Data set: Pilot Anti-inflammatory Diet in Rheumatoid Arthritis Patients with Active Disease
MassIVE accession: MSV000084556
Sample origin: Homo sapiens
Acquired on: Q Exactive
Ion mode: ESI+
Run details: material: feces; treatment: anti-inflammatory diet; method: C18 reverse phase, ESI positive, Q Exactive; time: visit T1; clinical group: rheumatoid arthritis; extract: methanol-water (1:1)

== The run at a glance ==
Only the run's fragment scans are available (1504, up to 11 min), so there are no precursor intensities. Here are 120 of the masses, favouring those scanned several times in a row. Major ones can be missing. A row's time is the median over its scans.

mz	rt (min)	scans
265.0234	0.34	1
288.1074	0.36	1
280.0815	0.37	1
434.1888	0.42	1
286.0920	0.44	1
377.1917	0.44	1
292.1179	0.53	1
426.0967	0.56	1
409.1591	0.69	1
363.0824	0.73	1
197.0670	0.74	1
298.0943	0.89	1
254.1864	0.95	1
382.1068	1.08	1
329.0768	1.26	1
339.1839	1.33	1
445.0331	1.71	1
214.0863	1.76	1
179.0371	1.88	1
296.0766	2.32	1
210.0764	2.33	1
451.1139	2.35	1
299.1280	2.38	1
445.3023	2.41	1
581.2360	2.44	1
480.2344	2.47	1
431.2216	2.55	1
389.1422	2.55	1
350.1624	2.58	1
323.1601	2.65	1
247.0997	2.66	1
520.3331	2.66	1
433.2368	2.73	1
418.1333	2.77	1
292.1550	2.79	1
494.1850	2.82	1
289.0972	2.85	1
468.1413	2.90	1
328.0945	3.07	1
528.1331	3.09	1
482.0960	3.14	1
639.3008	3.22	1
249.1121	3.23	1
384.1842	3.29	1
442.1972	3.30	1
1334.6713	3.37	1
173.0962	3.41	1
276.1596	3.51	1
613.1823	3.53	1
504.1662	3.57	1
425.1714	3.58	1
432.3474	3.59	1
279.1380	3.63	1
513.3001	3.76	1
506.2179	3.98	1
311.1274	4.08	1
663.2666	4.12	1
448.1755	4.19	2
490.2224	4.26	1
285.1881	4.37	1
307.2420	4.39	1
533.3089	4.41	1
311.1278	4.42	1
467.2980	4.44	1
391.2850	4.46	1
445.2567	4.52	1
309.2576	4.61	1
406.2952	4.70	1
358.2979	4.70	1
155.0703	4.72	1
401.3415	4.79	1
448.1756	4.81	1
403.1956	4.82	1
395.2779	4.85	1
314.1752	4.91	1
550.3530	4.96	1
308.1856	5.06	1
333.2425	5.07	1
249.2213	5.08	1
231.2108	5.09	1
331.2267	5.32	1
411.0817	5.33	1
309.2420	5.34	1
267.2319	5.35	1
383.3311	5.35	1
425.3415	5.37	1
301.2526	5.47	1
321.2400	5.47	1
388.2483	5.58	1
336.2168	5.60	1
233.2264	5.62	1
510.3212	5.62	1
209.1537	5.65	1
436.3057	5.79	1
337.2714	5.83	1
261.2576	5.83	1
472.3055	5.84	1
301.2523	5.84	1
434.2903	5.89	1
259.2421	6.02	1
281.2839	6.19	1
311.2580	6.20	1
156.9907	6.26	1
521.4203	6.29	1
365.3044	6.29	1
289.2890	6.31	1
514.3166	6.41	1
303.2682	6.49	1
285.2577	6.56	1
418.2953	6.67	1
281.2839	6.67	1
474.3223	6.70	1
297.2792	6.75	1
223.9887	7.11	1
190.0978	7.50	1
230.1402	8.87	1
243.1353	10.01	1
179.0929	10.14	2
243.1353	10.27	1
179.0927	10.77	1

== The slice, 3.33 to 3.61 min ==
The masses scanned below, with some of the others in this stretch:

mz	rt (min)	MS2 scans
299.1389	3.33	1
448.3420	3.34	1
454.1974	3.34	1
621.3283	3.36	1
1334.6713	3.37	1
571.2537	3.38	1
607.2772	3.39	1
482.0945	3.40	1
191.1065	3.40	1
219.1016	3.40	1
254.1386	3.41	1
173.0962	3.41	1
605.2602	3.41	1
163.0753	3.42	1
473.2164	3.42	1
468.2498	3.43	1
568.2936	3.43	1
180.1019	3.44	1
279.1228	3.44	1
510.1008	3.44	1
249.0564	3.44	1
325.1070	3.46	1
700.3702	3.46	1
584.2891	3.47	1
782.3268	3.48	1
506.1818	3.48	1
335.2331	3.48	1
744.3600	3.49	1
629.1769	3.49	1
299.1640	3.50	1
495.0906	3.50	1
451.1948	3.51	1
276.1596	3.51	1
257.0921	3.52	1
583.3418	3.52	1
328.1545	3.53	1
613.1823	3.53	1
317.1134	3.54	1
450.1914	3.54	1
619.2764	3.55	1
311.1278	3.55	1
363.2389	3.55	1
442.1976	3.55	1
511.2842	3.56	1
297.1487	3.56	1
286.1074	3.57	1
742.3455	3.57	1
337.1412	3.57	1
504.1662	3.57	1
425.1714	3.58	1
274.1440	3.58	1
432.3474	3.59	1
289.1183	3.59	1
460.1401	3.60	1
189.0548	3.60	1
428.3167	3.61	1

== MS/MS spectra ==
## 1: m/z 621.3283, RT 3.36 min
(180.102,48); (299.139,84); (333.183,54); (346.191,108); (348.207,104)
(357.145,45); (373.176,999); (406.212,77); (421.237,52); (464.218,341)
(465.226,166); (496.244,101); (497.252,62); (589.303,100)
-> Ion formula probably C34H45N4O7+. Estimated probability 0.74.
Peaks: 589.303 C33H41N4O6+ | 496.244 C27H34N3O6+ | 465.226 C26H31N3O5+• | 464.218 C26H30N3O5+ | 373.176 C20H25N2O5+ | 357.145 C19H21N2O5+ | 348.207 C22H26N3O+ | 346.191 C22H24N3O+ | 299.139 C17H19N2O3+ | 180.102 C10H14NO2+

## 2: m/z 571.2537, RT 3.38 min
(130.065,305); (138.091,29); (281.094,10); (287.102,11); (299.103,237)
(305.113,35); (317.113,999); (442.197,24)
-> C32H35N4O6+; most likely C32H34N4O6 as [M+H]+. No structure assigned. Estimated probability 0.81.
Peaks: 317.113 C16H17N2O5+ | 299.103 C16H15N2O4+ | 130.065 C9H8N+

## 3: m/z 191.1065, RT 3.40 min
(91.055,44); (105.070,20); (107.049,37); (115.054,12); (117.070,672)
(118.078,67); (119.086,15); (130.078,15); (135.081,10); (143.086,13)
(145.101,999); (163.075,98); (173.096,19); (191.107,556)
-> Composition C12H15O2+; not identified further. May be an in-source fragment. Estimated probability 1.00.
Peaks: 191.107 C12H15O2+ (precursor) | 163.075 C10H11O2+ | 145.101 C11H13+ | 117.070 C9H9+ | 91.055 C7H7+

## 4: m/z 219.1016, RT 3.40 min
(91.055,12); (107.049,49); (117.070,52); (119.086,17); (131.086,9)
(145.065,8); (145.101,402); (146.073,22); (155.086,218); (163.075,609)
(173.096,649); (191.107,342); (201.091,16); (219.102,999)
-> Composition C13H15O3+; not identified further. Estimated probability 1.00.
Peaks: 219.102 C13H15O3+ (precursor) | 191.107 C12H15O2+ | 173.096 C12H13O+ | 163.075 C10H11O2+ | 155.086 C12H11+ | 145.101 C11H13+ | 117.070 C9H9+ | 107.049 C7H7O+

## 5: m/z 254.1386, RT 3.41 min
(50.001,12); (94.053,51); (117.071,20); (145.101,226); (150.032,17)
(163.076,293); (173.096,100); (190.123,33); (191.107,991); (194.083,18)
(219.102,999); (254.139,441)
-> Best structure, with high confidence: Ibuprofen carboxy acid, CC(Cc1ccc(C(C)C(=O)O)cc1)C(=O)O (C13H16O4, [M+NH4]+). Estimated probability 0.91.
Chance of each structure for C13H16O4 [M+NH4]+: Ibuprofen carboxy acid, CC(Cc1ccc(C(C)C(=O)O)cc1)C(=O)O (0.91) | something else (0.09)
Peaks: 254.139 C13H20NO4+ (precursor) | 219.102 C13H15O3+ | 191.107 C12H15O2+ | 173.096 C12H13O+ | 163.076 C10H11O2+ | 145.101 C11H13+

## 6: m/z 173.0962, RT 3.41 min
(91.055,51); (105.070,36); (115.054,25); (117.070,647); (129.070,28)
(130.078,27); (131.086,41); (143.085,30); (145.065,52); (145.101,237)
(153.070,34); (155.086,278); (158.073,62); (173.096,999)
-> Composition C12H13O+; not identified further. May be an in-source fragment. Estimated probability 1.00.
Peaks: 173.096 C12H13O+ (precursor) | 155.086 C12H11+ | 145.101 C11H13+ | 145.065 C10H9O+ | 143.085 C11H11+ | 131.086 C10H11+ | 129.070 C10H9+ | 117.070 C9H9+ | 105.070 C8H9+ | 91.055 C7H7+

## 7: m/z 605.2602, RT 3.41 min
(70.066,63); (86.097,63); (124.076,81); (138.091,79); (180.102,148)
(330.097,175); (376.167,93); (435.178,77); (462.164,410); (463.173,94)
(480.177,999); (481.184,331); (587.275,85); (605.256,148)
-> By mass alone: 138.091 C8H12NO+, 124.076 C7H10NO+, 86.097 C5H12N+, 70.066 C4H8N+.

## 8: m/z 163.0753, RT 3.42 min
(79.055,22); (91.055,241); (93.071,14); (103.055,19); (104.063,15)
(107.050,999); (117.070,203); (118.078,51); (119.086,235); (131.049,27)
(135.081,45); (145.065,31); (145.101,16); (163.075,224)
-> Composition C10H11O2+; not identified further. Estimated probability 1.00.
Peaks: 163.075 C10H11O2+ (precursor) | 135.081 C9H11O+ | 119.086 C9H11+ | 117.070 C9H9+ | 107.050 C7H7O+ | 91.055 C7H7+

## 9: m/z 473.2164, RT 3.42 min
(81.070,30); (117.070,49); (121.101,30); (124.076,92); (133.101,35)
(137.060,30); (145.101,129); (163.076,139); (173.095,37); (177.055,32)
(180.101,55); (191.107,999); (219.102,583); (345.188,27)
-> Appears at about the same time as scan 5, and the two masses fit one molecule, C13H16O4, as [M+NH4]+ there and [2M+H]+ here. So this ion is probably C26H33O8+.
Peaks: 219.102 C13H15O3+ | 191.107 C12H15O2+ | 163.076 C10H11O2+ | 145.101 C11H13+ | 117.070 C9H9+

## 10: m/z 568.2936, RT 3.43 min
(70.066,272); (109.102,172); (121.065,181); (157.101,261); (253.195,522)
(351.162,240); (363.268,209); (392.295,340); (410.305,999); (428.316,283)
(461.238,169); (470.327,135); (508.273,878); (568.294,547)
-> C29H46NO8S+; most likely C29H45NO8S as [M+H]+. No structure assigned. Estimated probability 0.83. Likely class: Steroids and steroid derivatives.
Peaks: 568.294 C29H46NO8S+ (precursor) | 508.273 C27H42NO6S+ | 470.327 C29H44NO4+ | 461.238 C26H37O5S+ | 428.316 C27H42NO3+ | 410.305 C27H40NO2+ | 392.295 C27H38NO+ | 363.268 C26H35O+ | 253.195 C19H25+ | 157.101 C12H13+ | 121.065 C8H9O+ | 109.102 C8H13+ | 70.066 C4H8N+

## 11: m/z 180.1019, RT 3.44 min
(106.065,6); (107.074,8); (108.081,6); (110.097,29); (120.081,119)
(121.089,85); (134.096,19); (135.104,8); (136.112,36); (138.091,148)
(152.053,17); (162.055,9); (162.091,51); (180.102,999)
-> Composition C10H14NO2+; not identified further. Estimated probability 0.99.
Peaks: 180.102 C10H14NO2+ (precursor) | 162.091 C10H12NO+ | 138.091 C8H12NO+ | 136.112 C9H14N+ | 134.096 C9H12N+ | 121.089 C8H11N+• | 120.081 C8H10N+ | 110.097 C7H12N+ | 108.081 C7H10N+ | 106.065 C7H8N+

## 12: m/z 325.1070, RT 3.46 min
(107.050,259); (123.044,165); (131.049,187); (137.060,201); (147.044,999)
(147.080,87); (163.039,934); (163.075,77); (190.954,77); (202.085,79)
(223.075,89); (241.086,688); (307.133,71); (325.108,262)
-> [M+H]+ of C19H16O5; a weak lead is O=C(C=Cc1ccc(O)cc1)CC(=O)C=Cc1ccc(O)c(O)c1 or something close to it. Estimated probability 0.52.
Chance of each structure for C19H16O5 [M+H]+: O=C(C=Cc1ccc(O)cc1)CC(=O)C=Cc1ccc(O)c(O)c1 (0.31) | O=C(C=Cc1ccccc1O)C=C(O)C=Cc1ccc(O)c(O)c1 (0.06) | O=C(C=Cc1ccc(O)cc1)CC(=O)C=Cc1c(O)cccc1O (0.04) | something else (0.59)
Peaks: 325.108 C19H17O5+ (precursor) | 241.086 C15H13O3+ | 223.075 C15H11O2+ | 163.075 C10H11O2+ | 163.039 C9H7O3+ | 147.080 C10H11O+ | 147.044 C9H7O2+ | 137.060 C8H9O2+ | 131.049 C9H7O+ | 123.044 C7H7O2+ | 107.050 C7H7O+

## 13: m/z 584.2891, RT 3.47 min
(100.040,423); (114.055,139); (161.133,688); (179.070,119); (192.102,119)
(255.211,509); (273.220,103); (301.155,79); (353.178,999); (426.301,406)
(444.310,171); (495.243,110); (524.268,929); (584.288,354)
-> Neutral losses: C2H4O2 to 524.268. By mass alone: 161.133 C12H17+, 114.055 C5H8NO2+, 100.040 C4H6NO2+. Formula candidates: C29H46NO9S+, score 0.38.

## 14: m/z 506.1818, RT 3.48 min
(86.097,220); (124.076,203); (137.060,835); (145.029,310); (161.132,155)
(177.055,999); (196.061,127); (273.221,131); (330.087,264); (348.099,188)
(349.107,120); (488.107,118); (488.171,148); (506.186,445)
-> By mass alone: 124.076 C7H10NO+, 86.097 C5H12N+. Formula candidates: C26H30ClN3NaO4+, score 0.09.

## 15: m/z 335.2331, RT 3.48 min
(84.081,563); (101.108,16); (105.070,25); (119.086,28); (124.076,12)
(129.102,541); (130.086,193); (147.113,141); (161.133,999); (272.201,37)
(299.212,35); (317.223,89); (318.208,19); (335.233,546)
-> C19H31N2O3+; most likely C19H30N2O3 as [M+H]+. No structure assigned. Estimated probability 0.96.
Chance of each structure for C19H30N2O3 [M+H]+: CC(C)Cc1ccc(C(C)C(=O)NCCCCC(N)C(=O)O)cc1 (0.06) | CC(C)Cc1ccc(C(C)C(=O)NC(CCCCN)C(=O)O)cc1 (0.04) | something else (0.90)
Peaks: 335.233 C19H31N2O3+ (precursor) | 317.223 C19H29N2O2+ | 161.133 C12H17+ | 147.113 C6H15N2O2+ | 130.086 C6H12NO2+ | 129.102 C6H13N2O+ | 84.081 C5H10N+

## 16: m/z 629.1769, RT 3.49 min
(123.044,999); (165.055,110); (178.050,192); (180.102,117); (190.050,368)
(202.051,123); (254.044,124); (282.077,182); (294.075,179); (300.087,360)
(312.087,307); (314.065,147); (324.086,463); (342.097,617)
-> By mass alone: 123.044 C7H7O2+.

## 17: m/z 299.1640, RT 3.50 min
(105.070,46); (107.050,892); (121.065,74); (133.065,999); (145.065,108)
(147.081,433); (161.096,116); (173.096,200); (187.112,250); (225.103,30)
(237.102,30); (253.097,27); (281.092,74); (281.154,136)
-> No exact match. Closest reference: Enterodiol, OCC(Cc1cccc(O)c1)C(CO)Cc1cccc(O)c1 ([M+H-H2O]+ 285.1485), shifted by +14.0157 (+CH2). Ion formula C19H23O3+. Suggests one more CH2 (methylated form or homolog). The link is tentative.
Peaks: 281.154 C19H21O2+ | 187.112 C13H15O+ | 173.096 C12H13O+ | 161.096 C11H13O+ | 147.081 C10H11O+ | 145.065 C10H9O+ | 133.065 C9H9O+ | 121.065 C8H9O+ | 107.050 C7H7O+ | 105.070 C8H9+

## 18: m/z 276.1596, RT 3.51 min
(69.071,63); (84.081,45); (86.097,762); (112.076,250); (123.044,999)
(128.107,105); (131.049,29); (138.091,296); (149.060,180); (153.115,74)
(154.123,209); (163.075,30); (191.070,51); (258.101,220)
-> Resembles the [M+H]+ spectrum of Piperanine (O=C(C=CCCc1ccc2c(c1)OCO2)N1CCCCC1, m/z 288.1594); the precursor differs by -C. Ion C16H22NO3+, neutral C16H21NO3. Treat the relationship as a lead only.
Peaks: 191.070 C11H11O3+ | 163.075 C10H11O2+ | 154.123 C9H16NO+ | 149.060 C9H9O2+ | 138.091 C8H12NO+ | 131.049 C9H7O+ | 128.107 C7H14NO+ | 123.044 C7H7O2+ | 112.076 C6H10NO+ | 86.097 C5H12N+ | 84.081 C5H10N+ | 69.071 C5H9+

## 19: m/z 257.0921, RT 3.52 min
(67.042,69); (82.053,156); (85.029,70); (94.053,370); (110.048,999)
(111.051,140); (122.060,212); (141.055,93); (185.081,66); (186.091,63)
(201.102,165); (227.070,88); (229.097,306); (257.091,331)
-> Ion formula probably C14H13N2O3+. Estimated probability 0.86.
Peaks: 257.091 C14H13N2O3+ (precursor) | 229.097 C13H13N2O2+ | 201.102 C12H13N2O+ | 186.091 C12H12NO+ | 141.055 C7H9O3+ | 122.060 C7H8NO+ | 110.048 C5H6N2O+• | 94.053 C5H6N2+• | 85.029 C4H5O2+

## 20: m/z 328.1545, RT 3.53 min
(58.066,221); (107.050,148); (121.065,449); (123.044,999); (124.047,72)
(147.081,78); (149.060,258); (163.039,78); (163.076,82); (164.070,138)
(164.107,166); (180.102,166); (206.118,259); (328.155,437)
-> Composition C19H22NO4+; not identified further. Estimated probability 1.00.
Peaks: 328.155 C19H22NO4+ (precursor) | 206.118 C12H16NO2+ | 180.102 C10H14NO2+ | 164.107 C10H14NO+ | 164.070 C9H10NO2+ | 163.076 C10H11O2+ | 163.039 C9H7O3+ | 149.060 C9H9O2+ | 147.081 C10H11O+ | 123.044 C7H7O2+ | 121.065 C8H9O+ | 107.050 C7H7O+ | 58.066 C3H8N+

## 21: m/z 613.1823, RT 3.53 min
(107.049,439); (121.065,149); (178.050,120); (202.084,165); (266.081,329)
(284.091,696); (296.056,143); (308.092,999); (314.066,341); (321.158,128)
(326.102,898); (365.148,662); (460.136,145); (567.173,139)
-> By mass alone: 121.065 C8H9O+, 107.049 C7H7O+.

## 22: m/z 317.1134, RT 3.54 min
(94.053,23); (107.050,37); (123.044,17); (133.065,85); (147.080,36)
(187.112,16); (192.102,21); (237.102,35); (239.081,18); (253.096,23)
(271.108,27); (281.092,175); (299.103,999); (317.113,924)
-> Composition C16H17N2O5+; not identified further. Estimated probability 1.00.
Peaks: 317.113 C16H17N2O5+ (precursor) | 299.103 C16H15N2O4+ | 281.092 C16H13N2O3+ | 133.065 C9H9O+

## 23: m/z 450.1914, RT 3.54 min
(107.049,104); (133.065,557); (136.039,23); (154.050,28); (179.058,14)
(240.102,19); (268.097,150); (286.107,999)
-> Formula only (level 4): C26H27NO6, [M+H]+.
Peaks: 286.107 C16H16NO4+ | 268.097 C16H14NO3+ | 133.065 C9H9O+ | 107.049 C7H7O+

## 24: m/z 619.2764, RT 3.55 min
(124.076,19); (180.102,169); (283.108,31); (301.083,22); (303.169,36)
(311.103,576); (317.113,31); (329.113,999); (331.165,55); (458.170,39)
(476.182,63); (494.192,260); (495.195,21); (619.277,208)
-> C33H39N4O8+; most likely C33H38N4O8 as [M+H]+. No structure assigned. Estimated probability 0.94.
Peaks: 619.277 C33H39N4O8+ (precursor) | 494.192 C26H28N3O7+ | 476.182 C26H26N3O6+ | 331.165 C18H23N2O4+ | 329.113 C17H17N2O5+ | 311.103 C17H15N2O4+ | 180.102 C10H14NO2+

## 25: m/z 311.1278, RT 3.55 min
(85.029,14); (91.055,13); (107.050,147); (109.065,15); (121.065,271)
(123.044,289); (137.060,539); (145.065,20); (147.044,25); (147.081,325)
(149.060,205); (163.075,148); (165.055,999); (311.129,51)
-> Composition C19H19O4+; not identified further. Estimated probability 0.98.
Peaks: 311.129 C19H19O4+ (precursor) | 165.055 C9H9O3+ | 163.075 C10H11O2+ | 149.060 C9H9O2+ | 147.081 C10H11O+ | 137.060 C8H9O2+ | 123.044 C7H7O2+ | 121.065 C8H9O+ | 107.050 C7H7O+

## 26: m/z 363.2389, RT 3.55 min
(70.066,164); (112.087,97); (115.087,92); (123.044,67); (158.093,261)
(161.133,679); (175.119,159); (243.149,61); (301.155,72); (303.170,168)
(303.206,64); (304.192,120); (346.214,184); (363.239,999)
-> C19H31N4O3+; most likely C19H30N4O3 as [M+H]+. No structure assigned. Estimated probability 0.78. Likely class: Carboxylic acids and derivatives.
Chance of each structure for C19H30N4O3 [M+H]+: CC(C)Cc1ccc(C(C)C(=O)NC(CCCNC(=N)N)C(=O)O)cc1 (in silico) (0.14) | C=C1CCC(C(=O)NC(CCCNC(=N)N)C(=O)O)C2C=C(C)CCC12 (in silico) (0.05) | something else (0.81)
Peaks: 363.239 C19H31N4O3+ (precursor) | 346.214 C19H28N3O3+ | 304.192 C18H26NO3+ | 243.149 C15H19N2O+ | 175.119 C6H15N4O2+ | 161.133 C12H17+ | 158.093 C6H12N3O2+ | 123.044 C7H7O2+ | 115.087 C5H11N2O+ | 112.087 C5H10N3+ | 70.066 C4H8N+

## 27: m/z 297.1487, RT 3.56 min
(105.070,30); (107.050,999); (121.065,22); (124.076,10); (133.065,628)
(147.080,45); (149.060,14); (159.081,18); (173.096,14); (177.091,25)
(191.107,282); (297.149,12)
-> Composition C19H21O3+; not identified further. Estimated probability 1.00.
Peaks: 297.149 C19H21O3+ (precursor) | 191.107 C12H15O2+ | 147.080 C10H11O+ | 133.065 C9H9O+ | 107.050 C7H7O+

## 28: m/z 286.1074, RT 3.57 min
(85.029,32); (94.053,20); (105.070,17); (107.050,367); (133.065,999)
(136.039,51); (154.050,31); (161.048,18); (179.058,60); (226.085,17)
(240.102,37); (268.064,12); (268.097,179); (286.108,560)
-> Composition C16H16NO4+; not identified further. Estimated probability 0.99.
Peaks: 286.108 C16H16NO4+ (precursor) | 268.097 C16H14NO3+ | 136.039 C7H6NO2+ | 133.065 C9H9O+ | 107.050 C7H7O+

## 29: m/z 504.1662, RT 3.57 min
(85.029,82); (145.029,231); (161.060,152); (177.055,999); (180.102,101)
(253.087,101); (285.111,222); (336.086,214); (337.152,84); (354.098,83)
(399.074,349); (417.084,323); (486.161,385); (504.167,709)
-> By mass alone: 85.029 C4H5O2+.

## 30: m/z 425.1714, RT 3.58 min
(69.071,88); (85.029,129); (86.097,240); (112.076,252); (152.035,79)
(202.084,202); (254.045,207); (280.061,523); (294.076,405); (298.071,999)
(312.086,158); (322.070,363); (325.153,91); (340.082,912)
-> Ion formula probably C23H25N2O6+. This ion alone may not settle the call. Estimated probability 0.56.
Peaks: 340.082 C18H14NO6+ | 298.071 C16H12NO5+ | 294.076 C17H12NO4+ | 280.061 C16H10NO4+ | 254.045 C14H8NO4+ | 152.035 C7H6NO3+ | 112.076 C6H10NO+ | 86.097 C5H12N+ | 85.029 C4H5O2+ | 69.071 C5H9+

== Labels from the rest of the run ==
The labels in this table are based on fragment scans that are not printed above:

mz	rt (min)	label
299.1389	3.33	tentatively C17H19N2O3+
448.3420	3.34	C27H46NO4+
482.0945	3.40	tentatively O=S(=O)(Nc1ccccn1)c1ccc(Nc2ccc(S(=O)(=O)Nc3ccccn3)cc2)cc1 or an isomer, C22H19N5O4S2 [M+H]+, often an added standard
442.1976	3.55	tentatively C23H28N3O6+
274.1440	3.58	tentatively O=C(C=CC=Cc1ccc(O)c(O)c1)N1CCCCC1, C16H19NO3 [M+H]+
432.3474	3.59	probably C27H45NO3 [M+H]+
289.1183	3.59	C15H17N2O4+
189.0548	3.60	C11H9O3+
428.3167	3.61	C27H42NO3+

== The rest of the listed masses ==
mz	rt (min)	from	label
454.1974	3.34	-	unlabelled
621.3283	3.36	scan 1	tentatively C34H45N4O7+
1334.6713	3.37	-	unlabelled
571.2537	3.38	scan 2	probably C32H34N4O6 [M+H]+
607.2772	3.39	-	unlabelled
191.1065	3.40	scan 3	C12H15O2+
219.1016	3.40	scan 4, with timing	probably [M+H-H2O]+ of the molecule that gives 254.1386 (Ibuprofen carboxy acid)
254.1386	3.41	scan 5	Ibuprofen carboxy acid, C13H16O4 [M+NH4]+
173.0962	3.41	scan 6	C12H13O+
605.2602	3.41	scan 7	unlabelled
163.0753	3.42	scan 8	C10H11O2+
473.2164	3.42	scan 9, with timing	probably [2M+H]+ of the molecule that gives 254.1386 (Ibuprofen carboxy acid)
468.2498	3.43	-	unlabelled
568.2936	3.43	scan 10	probably C29H45NO8S [M+H]+
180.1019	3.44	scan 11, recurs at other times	C10H14NO2+ (perhaps background, or a peak's tail)
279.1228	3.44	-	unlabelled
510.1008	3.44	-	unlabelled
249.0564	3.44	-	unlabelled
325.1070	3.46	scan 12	tentatively O=C(C=Cc1ccc(O)cc1)CC(=O)C=Cc1ccc(O)c(O)c1 or an isomer, C19H16O5 [M+H]+
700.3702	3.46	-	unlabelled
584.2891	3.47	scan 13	unlabelled
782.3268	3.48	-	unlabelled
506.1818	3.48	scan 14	unlabelled
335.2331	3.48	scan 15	probably C19H30N2O3 [M+H]+
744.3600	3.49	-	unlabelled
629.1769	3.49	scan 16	unlabelled
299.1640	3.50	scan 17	C19H23O3+
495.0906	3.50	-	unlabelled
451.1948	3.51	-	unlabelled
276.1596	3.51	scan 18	probably C16H21NO3 [M+H]+
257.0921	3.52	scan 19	tentatively C14H13N2O3+
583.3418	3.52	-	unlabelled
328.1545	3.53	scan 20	C19H22NO4+
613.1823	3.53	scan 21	unlabelled
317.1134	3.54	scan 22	C16H17N2O5+
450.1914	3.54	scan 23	probably C26H27NO6 [M+H]+
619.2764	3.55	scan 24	probably C33H38N4O8 [M+H]+
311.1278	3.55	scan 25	C19H19O4+
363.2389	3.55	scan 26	probably C19H30N4O3 [M+H]+
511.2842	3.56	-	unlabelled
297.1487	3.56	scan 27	C19H21O3+
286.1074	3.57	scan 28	C16H16NO4+
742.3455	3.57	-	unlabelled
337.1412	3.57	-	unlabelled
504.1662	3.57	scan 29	unlabelled
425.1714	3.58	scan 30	tentatively C23H25N2O6+
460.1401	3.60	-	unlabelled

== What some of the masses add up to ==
- At 3.41 min, 3 masses probably come from one molecule, Ibuprofen carboxy acid (C13H16O4): 254.1386 [M+NH4]+, 219.1016 [M+H-H2O]+ and 473.2164 [2M+H]+.